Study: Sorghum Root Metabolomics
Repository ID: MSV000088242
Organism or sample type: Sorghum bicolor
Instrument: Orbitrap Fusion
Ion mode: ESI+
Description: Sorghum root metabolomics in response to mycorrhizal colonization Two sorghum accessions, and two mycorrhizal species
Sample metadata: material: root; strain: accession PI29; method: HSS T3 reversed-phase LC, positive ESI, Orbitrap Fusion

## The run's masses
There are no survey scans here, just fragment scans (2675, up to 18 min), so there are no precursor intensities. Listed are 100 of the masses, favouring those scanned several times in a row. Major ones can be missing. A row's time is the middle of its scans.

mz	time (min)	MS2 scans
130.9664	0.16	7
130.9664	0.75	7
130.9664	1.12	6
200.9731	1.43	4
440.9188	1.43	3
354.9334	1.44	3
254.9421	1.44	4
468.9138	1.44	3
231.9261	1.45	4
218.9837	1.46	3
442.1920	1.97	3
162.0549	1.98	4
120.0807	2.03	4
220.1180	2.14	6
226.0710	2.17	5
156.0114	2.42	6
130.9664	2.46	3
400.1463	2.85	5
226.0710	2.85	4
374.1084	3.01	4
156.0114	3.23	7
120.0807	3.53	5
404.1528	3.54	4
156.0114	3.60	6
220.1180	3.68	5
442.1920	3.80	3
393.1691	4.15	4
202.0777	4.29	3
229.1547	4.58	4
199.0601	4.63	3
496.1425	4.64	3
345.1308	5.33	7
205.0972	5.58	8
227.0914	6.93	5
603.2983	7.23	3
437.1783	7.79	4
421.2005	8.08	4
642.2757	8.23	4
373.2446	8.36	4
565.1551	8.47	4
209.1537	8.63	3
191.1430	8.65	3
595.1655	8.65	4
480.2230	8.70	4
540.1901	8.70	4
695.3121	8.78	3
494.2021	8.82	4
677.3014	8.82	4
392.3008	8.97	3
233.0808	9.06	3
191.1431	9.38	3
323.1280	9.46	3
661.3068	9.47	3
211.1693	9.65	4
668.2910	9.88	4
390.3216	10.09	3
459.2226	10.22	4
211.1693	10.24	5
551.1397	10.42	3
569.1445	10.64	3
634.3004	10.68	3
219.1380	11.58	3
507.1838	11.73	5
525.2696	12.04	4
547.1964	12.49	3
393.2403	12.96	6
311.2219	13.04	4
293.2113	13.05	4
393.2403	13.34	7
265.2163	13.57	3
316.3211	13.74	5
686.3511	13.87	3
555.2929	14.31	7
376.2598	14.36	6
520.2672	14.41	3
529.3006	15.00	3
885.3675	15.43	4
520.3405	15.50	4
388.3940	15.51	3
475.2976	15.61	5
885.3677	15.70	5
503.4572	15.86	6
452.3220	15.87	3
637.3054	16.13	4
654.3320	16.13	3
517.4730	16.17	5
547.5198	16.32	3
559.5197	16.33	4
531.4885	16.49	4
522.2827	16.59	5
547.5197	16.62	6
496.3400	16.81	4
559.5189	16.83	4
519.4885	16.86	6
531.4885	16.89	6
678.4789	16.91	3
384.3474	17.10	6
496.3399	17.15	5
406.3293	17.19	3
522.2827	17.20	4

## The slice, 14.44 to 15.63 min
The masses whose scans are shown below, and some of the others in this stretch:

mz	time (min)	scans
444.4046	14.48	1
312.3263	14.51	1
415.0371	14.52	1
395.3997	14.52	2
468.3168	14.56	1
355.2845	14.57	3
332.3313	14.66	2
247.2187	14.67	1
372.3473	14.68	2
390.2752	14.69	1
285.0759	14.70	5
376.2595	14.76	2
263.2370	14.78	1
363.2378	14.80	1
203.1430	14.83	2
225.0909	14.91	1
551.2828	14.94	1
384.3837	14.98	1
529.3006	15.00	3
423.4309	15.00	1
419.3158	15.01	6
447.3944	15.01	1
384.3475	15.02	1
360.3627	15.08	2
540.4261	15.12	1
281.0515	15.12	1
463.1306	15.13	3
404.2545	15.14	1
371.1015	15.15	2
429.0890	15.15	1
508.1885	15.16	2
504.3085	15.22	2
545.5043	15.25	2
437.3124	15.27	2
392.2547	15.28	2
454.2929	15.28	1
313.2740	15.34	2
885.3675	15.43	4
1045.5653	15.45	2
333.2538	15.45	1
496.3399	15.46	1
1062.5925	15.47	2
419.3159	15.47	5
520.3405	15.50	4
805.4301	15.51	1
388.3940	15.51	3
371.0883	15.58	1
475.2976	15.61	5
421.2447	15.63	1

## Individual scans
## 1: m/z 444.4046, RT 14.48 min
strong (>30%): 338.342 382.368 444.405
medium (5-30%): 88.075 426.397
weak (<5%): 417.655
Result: C26H54NO4+; most likely C26H53NO4 as [M+H]+. No structure assigned. Confidence 0.84.
Fragment ions:
- 444.405 = C26H54NO4+ (precursor)
- 338.342 = C22H44NO+
- 88.075 = C4H10NO+
Structure candidates for C26H53NO4 [M+H]+, most likely first:
- CCCCCCCCC=CCCCCCCCCN(CCOCCO)CCOCCO 12%
- CCCCCCCCC=CCCCCCCCCN(CCOC(C)O)CCOC(C)O 5%
- not listed 83%

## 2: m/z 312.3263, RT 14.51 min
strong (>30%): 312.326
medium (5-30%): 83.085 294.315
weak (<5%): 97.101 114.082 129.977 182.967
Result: The ion is C20H42NO+. Confidence 1.00.
Fragment ions:
- 312.326 = C20H42NO+ (precursor)
- 294.315 = C20H40N+
- 97.101 = C7H13+
- 83.085 = C6H11+
Structure candidates for C20H41NO [M+H]+, most likely first:
- 2-[[(Z)-octadec-9-enyl]amino]ethanol, CCCCCCCCC=CCCCCCCCCNCCO 11%
- not listed 89%

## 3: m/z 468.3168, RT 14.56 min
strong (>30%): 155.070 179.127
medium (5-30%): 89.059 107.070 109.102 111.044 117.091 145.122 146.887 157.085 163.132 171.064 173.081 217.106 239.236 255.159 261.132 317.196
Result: C22H46NO9+; most likely C22H42O9 as [M+NH4]+. No structure assigned. Confidence 0.98.
Fragment ions:
- 239.236 = C16H31O+
- 217.106 = C10H17O5+
- 179.127 = C8H19O4+
- 173.081 = C8H13O4+
- 171.064 = C8H11O4+
- 163.132 = C8H19O3+
- 157.085 = C8H13O3+
- 155.070 = C8H11O3+
- 145.122 = C8H17O2+
- 117.091 = C6H13O2+
- 111.044 = C6H7O2+
- 109.102 = C8H13+
- 107.070 = C4H11O3+
- 89.059 = C4H9O2+
Structure candidates for C22H42O9 [M+NH4]+, most likely first:
- CCCCOCCOCCOC(=O)CCCCC(=O)OCCOCCOCCOCC (in silico) 12%
- CCCCOCCOCCOC(=O)CCCCC(=O)OCCOCCOCCCCO (in silico) 3%
- not listed 85%

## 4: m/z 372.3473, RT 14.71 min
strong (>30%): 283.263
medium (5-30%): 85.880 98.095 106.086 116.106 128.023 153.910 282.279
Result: Best ion formula, uncertain: C22H46NO3+. Confidence 0.89.
Fragment ions:
- 283.263 = C18H35O2+
- 116.106 = C6H14NO+
- 106.086 = C4H12NO2+
- 98.095 = C6H12N+
Structure candidates for C22H45NO3 [M+H]+, most likely first:
- N-(2-hydroxybutyl)-N-(2-hydroxyethyl)hexadecanamide, CCCCCCCCCCCCCCCC(=O)N(CCO)CC(O)CC 11%
- not listed 89%

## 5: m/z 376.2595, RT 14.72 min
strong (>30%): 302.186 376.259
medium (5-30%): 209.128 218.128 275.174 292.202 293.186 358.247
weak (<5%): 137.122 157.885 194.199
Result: Likely CC(C)(C)C(=O)Nc1cc(NC(=O)C(C)(C)C)cc(NC(=O)C(C)(C)C)c1 (C21H33N3O3, [M+H]+). Confidence 0.74.
Fragment ions:
- 376.259 = C21H34N3O3+ (precursor)
- 358.247 = C21H32N3O2+
- 302.186 = C17H24N3O2+
- 293.186 = C16H25N2O3+
- 292.202 = C16H26N3O2+ (piece *Nc1cc(NC(=O)C(C)(C)C)cc(NC(=O)C(C)(C)C)c1)
- 275.174 = C16H23N2O2+ (piece *c1cc(NC(=O)C(C)(C)C)cc(NC(=O)C(C)(C)C)c1)
- 218.128 = C12H16N3O+
- 209.128 = C11H17N2O2+
Structure candidates for C21H33N3O3 [M+H]+, most likely first:
- CC(C)(C)C(=O)Nc1cc(NC(=O)C(C)(C)C)cc(NC(=O)C(C)(C)C)c1 74%
- not listed 26%

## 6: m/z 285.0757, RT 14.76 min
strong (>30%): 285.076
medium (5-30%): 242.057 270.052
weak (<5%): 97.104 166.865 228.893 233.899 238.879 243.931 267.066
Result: C16H13O5+; most likely C16H12O5 as [M+H]+. No structure assigned. A better scan would help confirm this. Confidence 0.77.
Fragment ions:
- 285.076 = C16H13O5+ (precursor)
- 270.052 = C15H10O5+•
- 242.057 = C14H10O4+•

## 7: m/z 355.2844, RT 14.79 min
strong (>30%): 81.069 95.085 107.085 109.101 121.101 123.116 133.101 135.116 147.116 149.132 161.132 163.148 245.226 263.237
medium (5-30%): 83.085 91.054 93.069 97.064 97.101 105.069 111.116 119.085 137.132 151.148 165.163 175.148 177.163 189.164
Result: C21H39O4+; most likely C21H38O4 as [M+H]+. No structure assigned. Confidence 0.95.
Fragment ions:
- 263.237 = C18H31O+
- 245.226 = C18H29+
- 189.164 = C14H21+
- 177.163 = C13H21+
- 175.148 = C13H19+
- 165.163 = C12H21+
- 163.148 = C12H19+
- 161.132 = C12H17+
- 151.148 = C11H19+
- 149.132 = C11H17+
- 147.116 = C11H15+
- 137.132 = C10H17+
- 135.116 = C10H15+
- 133.101 = C10H13+
- 123.116 = C9H15+
- 121.101 = C9H13+
- 119.085 = C9H11+
- 111.116 = C8H15+
- 109.101 = C8H13+
- 107.085 = C8H11+
- 105.069 = C8H9+
- 97.101 = C7H13+
- 97.064 = C6H9O+
- 95.085 = C7H11+
- 93.069 = C7H9+
- 91.054 = C7H7+
- 83.085 = C6H11+
- 81.069 = C6H9+

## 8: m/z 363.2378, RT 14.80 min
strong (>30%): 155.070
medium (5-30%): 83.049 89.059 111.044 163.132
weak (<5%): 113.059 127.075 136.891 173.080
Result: C18H35O7+; most likely C18H34O7 as [M+H]+. No structure assigned. Confidence 0.72.
Fragment ions:
- 163.132 = C8H19O3+
- 155.070 = C8H11O3+
- 127.075 = C7H11O2+
- 111.044 = C6H7O2+
- 89.059 = C4H9O2+
- 83.049 = C5H7O+
Structure candidates for C18H34O7 [M+H]+, most likely first:
- 6-[2-(2,2-dibutoxyethoxy)ethoxy]-6-oxohexanoic acid, CCCCOC(COCCOC(=O)CCCCC(=O)O)OCCCC 7%
- CCCCOCCOC(=O)CCCCC(=O)OCCOCCC(C)O (in silico) 6%
- 6-[2-(1,2-dibutoxyethoxy)ethoxy]-6-oxohexanoic acid, CCCCOCC(OCCCC)OCCOC(=O)CCCCC(=O)O 6%
- CCCCOCCOC(=O)CCCCC(=O)OCCOCCCCO (in silico) 3%
- 6-[2-[2-(2-hexoxyethoxy)ethoxy]ethoxy]-6-oxohexanoic acid, CCCCCCOCCOCCOCCOC(=O)CCCCC(=O)O 3%
- not listed 75%

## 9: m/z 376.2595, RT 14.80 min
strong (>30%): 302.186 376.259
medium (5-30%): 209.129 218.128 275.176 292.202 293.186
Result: Likely CC(C)(C)C(=O)Nc1cc(NC(=O)C(C)(C)C)cc(NC(=O)C(C)(C)C)c1 (C21H33N3O3, [M+H]+). Confidence 0.75.
Fragment ions:
- 376.259 = C21H34N3O3+ (precursor)
- 302.186 = C17H24N3O2+
- 292.202 = C16H26N3O2+ (piece *Nc1cc(NC(=O)C(C)(C)C)cc(NC(=O)C(C)(C)C)c1)
- 218.128 = C12H16N3O+
- 209.129 = C11H17N2O2+
Structure candidates for C21H33N3O3 [M+H]+, most likely first:
- CC(C)(C)C(=O)Nc1cc(NC(=O)C(C)(C)C)cc(NC(=O)C(C)(C)C)c1 75%
- not listed 25%

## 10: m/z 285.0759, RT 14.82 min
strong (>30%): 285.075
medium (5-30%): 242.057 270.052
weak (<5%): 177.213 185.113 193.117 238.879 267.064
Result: Tentatively Acacetin, COc1ccc(-c2cc(=O)c3c(O)cc(O)cc3o2)cc1 or a related isomer (C16H12O5, [M+H]+). Confidence 0.53.
Fragment ions:
- 285.075 = C16H13O5+ (precursor)
- 270.052 = C15H10O5+•
- 267.064 = C16H11O4+
- 242.057 = C14H10O4+•
Structure candidates for C16H12O5 [M+H]+, most likely first:
- Acacetin, COc1ccc(-c2cc(=O)c3c(O)cc(O)cc3o2)cc1 21%
- Genkwanin, COc1cc(O)c2c(=O)cc(-c3ccc(O)cc3)oc2c1 8%
- not listed 71%

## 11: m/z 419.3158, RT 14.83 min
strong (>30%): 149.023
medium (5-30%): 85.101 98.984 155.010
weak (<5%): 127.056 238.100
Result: C26H43O4+; most likely C26H42O4 as [M+H]+. No structure assigned. Confidence 0.89. Class: Benzene and substituted derivatives.
Fragment ions:
- 149.023 = C8H5O3+
- 85.101 = C6H13+

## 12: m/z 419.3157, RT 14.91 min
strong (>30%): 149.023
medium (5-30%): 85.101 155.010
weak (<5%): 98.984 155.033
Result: C26H43O4+; most likely C26H42O4 as [M+H]+. No structure assigned. Confidence 0.77. Class: Benzene and substituted derivatives.
Fragment ions:
- 149.023 = C8H5O3+
- 85.101 = C6H13+

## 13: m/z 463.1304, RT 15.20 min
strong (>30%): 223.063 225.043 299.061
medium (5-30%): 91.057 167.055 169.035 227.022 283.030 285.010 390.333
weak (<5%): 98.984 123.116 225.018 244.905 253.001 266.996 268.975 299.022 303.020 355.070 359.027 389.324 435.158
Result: Likely siloxane background ion. Confidence 0.92.

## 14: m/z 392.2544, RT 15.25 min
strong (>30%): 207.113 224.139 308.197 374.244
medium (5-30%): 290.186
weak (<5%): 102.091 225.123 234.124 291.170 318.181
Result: C21H34N3O4+; most likely C21H33N3O4 as [M+H]+. No structure assigned. Confidence 0.96. Class: Benzene and substituted derivatives.
Fragment ions:
- 308.197 = C18H28O4+•
- 290.186 = C16H24N3O2+
- 224.139 = C11H18N3O2+
- 207.113 = C11H15N2O2+
Structure candidates for C21H33N3O4 [M+H]+, most likely first:
- CC(C)(C)C(=O)Nc1cc(NC(=O)C(C)(C)C)c(O)c(NC(=O)C(C)(C)C)c1 (in silico) 4%
- CC(C)CC(=O)Nc1cc(NC(=O)CC(C)C)c(O)c(NC(=O)CC(C)C)c1 (in silico) 4%
- CCCCC(=O)Nc1cc(NC(=O)CCCC)c(O)c(NC(=O)CCCC)c1 (in silico) 3%
- not listed 89%

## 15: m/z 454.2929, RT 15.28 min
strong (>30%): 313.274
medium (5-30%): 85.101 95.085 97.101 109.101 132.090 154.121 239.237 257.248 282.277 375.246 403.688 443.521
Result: Lipid: LPE 16:0 (C21H44NO7P, [M+H]+). Branching and the place of the chain on the backbone are not determined.
Fragment ions:
- 313.274 = C19H37O3+
- 239.237 = C16H31O+
- 154.121 = C9H16NO+
- 109.101 = C8H13+
- 97.101 = C7H13+
- 95.085 = C7H11+
- 85.101 = C6H13+

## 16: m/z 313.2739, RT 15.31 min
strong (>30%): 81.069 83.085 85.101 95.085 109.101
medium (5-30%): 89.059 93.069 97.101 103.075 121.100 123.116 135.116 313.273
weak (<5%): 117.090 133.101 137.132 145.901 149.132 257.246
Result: The ion is C19H37O3+. Confidence 1.00. Class: Glycerolipids.
Fragment ions:
- 313.273 = C19H37O3+ (precursor)
- 257.246 = C16H33O2+
- 137.132 = C10H17+
- 135.116 = C10H15+
- 123.116 = C9H15+
- 121.100 = C9H13+
- 117.090 = C6H13O2+
- 109.101 = C8H13+
- 103.075 = C5H11O2+
- 97.101 = C7H13+
- 95.085 = C7H11+
- 93.069 = C7H9+
- 85.101 = C6H13+
- 83.085 = C6H11+
- 81.069 = C6H9+

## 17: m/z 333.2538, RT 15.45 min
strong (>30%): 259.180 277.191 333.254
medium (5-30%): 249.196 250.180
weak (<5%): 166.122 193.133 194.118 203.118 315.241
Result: C20H33N2O2+; most likely C20H32N2O2 as [M+H]+. No structure assigned. Confidence 0.99. Class: Benzene and substituted derivatives.
Fragment ions:
- 333.254 = C20H33N2O2+ (precursor)
- 277.191 = C16H25N2O2+
- 259.180 = C16H23N2O+
- 250.180 = C15H24NO2+
- 249.196 = C15H25N2O+
- 203.118 = C12H15N2O+
- 194.118 = C11H16NO2+
- 193.133 = C11H17N2O+
- 166.122 = C10H16NO+
Structure candidates for C20H32N2O2 [M+H]+, most likely first:
- CC(C)(C)C(=O)Nc1cc(NC(=O)C(C)(C)C)cc(C(C)(C)C)c1 (in silico) 20%
- not listed 80%

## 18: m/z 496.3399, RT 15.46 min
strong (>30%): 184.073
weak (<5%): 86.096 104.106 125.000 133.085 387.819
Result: Level 3: LPC 16:0 | C24H50NO7P | [M+H]+. The spectrum gives chain length, not branching or attachment site.
Fragment ions:
- 184.073 = C5H15NO4P+

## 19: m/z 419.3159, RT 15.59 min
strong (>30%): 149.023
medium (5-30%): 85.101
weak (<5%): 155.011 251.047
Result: C26H43O4+; most likely C26H42O4 as [M+H]+. No structure assigned. Confidence 0.95. Class: Benzene and substituted derivatives.
Fragment ions:
- 149.023 = C8H5O3+
- 85.101 = C6H13+

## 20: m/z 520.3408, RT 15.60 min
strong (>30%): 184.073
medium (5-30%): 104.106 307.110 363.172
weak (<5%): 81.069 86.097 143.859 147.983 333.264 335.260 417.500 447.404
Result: LPC 18:2, C26H50NO7P, [M+H]+; lysophosphatidylcholine by its class-specific fragments. The chain is known only by its carbons and double bonds.
Fragment ions:
- 184.073 = C5H15NO4P+
- 104.106 = C5H14NO+

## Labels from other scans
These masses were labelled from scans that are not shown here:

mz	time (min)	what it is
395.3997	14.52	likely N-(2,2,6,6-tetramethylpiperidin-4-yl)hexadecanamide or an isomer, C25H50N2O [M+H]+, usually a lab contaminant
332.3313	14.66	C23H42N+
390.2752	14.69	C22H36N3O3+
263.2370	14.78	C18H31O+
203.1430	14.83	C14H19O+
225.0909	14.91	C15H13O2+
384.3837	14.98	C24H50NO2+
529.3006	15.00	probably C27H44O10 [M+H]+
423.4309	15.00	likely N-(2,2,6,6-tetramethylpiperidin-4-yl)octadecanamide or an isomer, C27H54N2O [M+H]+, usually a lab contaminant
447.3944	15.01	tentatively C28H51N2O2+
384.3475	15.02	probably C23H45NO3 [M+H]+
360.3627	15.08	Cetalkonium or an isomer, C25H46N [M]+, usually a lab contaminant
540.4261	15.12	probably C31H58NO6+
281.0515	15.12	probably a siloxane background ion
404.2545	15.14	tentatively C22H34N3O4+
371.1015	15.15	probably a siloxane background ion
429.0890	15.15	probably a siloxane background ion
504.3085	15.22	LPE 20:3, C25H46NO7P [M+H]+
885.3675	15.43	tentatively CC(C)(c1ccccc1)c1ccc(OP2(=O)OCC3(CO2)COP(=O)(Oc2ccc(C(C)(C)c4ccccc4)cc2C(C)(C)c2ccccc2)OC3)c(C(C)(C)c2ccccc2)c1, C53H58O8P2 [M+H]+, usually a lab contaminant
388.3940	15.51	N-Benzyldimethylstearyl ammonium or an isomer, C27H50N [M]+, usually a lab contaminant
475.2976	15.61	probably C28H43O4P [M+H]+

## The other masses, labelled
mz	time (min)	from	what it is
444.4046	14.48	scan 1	probably C26H53NO4 [M+H]+
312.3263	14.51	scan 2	C20H42NO+
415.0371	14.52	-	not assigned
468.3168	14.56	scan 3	probably C22H42O9 [M+NH4]+
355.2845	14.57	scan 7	probably C21H38O4 [M+H]+
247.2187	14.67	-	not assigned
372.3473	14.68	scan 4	tentatively C22H46NO3+
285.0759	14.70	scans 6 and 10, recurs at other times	tentatively Acacetin or an isomer, C16H12O5 [M+H]+ (perhaps background, or a peak's tail)
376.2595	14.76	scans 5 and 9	likely CC(C)(C)C(=O)Nc1cc(NC(=O)C(C)(C)C)cc(NC(=O)C(C)(C)C)c1, C21H33N3O3 [M+H]+, usually a lab contaminant
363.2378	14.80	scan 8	probably C18H34O7 [M+H]+
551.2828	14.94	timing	probably [M+Na]+ of the molecule that gives 529.3006 (C27H44O10)
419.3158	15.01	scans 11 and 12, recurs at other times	probably C26H42O4 [M+H]+ (perhaps background, or a peak's tail)
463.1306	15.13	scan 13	probably a siloxane background ion
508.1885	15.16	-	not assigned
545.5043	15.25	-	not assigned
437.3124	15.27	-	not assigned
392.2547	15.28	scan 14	probably C21H33N3O4 [M+H]+
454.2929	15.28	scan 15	LPE 16:0, C21H44NO7P [M+H]+
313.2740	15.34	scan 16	C19H37O3+
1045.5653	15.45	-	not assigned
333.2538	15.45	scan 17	probably C20H32N2O2 [M+H]+
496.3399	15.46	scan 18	LPC 16:0, C24H50NO7P [M+H]+
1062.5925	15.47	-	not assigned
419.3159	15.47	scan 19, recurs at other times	probably C26H42O4 [M+H]+ (perhaps background, or a peak's tail)
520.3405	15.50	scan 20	LPC 18:2, C26H50NO7P [M+H]+
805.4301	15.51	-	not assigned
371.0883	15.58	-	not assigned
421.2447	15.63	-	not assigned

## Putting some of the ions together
- At 15.00 min, 2 masses probably come from one molecule, C27H44O10: 529.3006 [M+H]+ and 551.2828 [M+Na]+.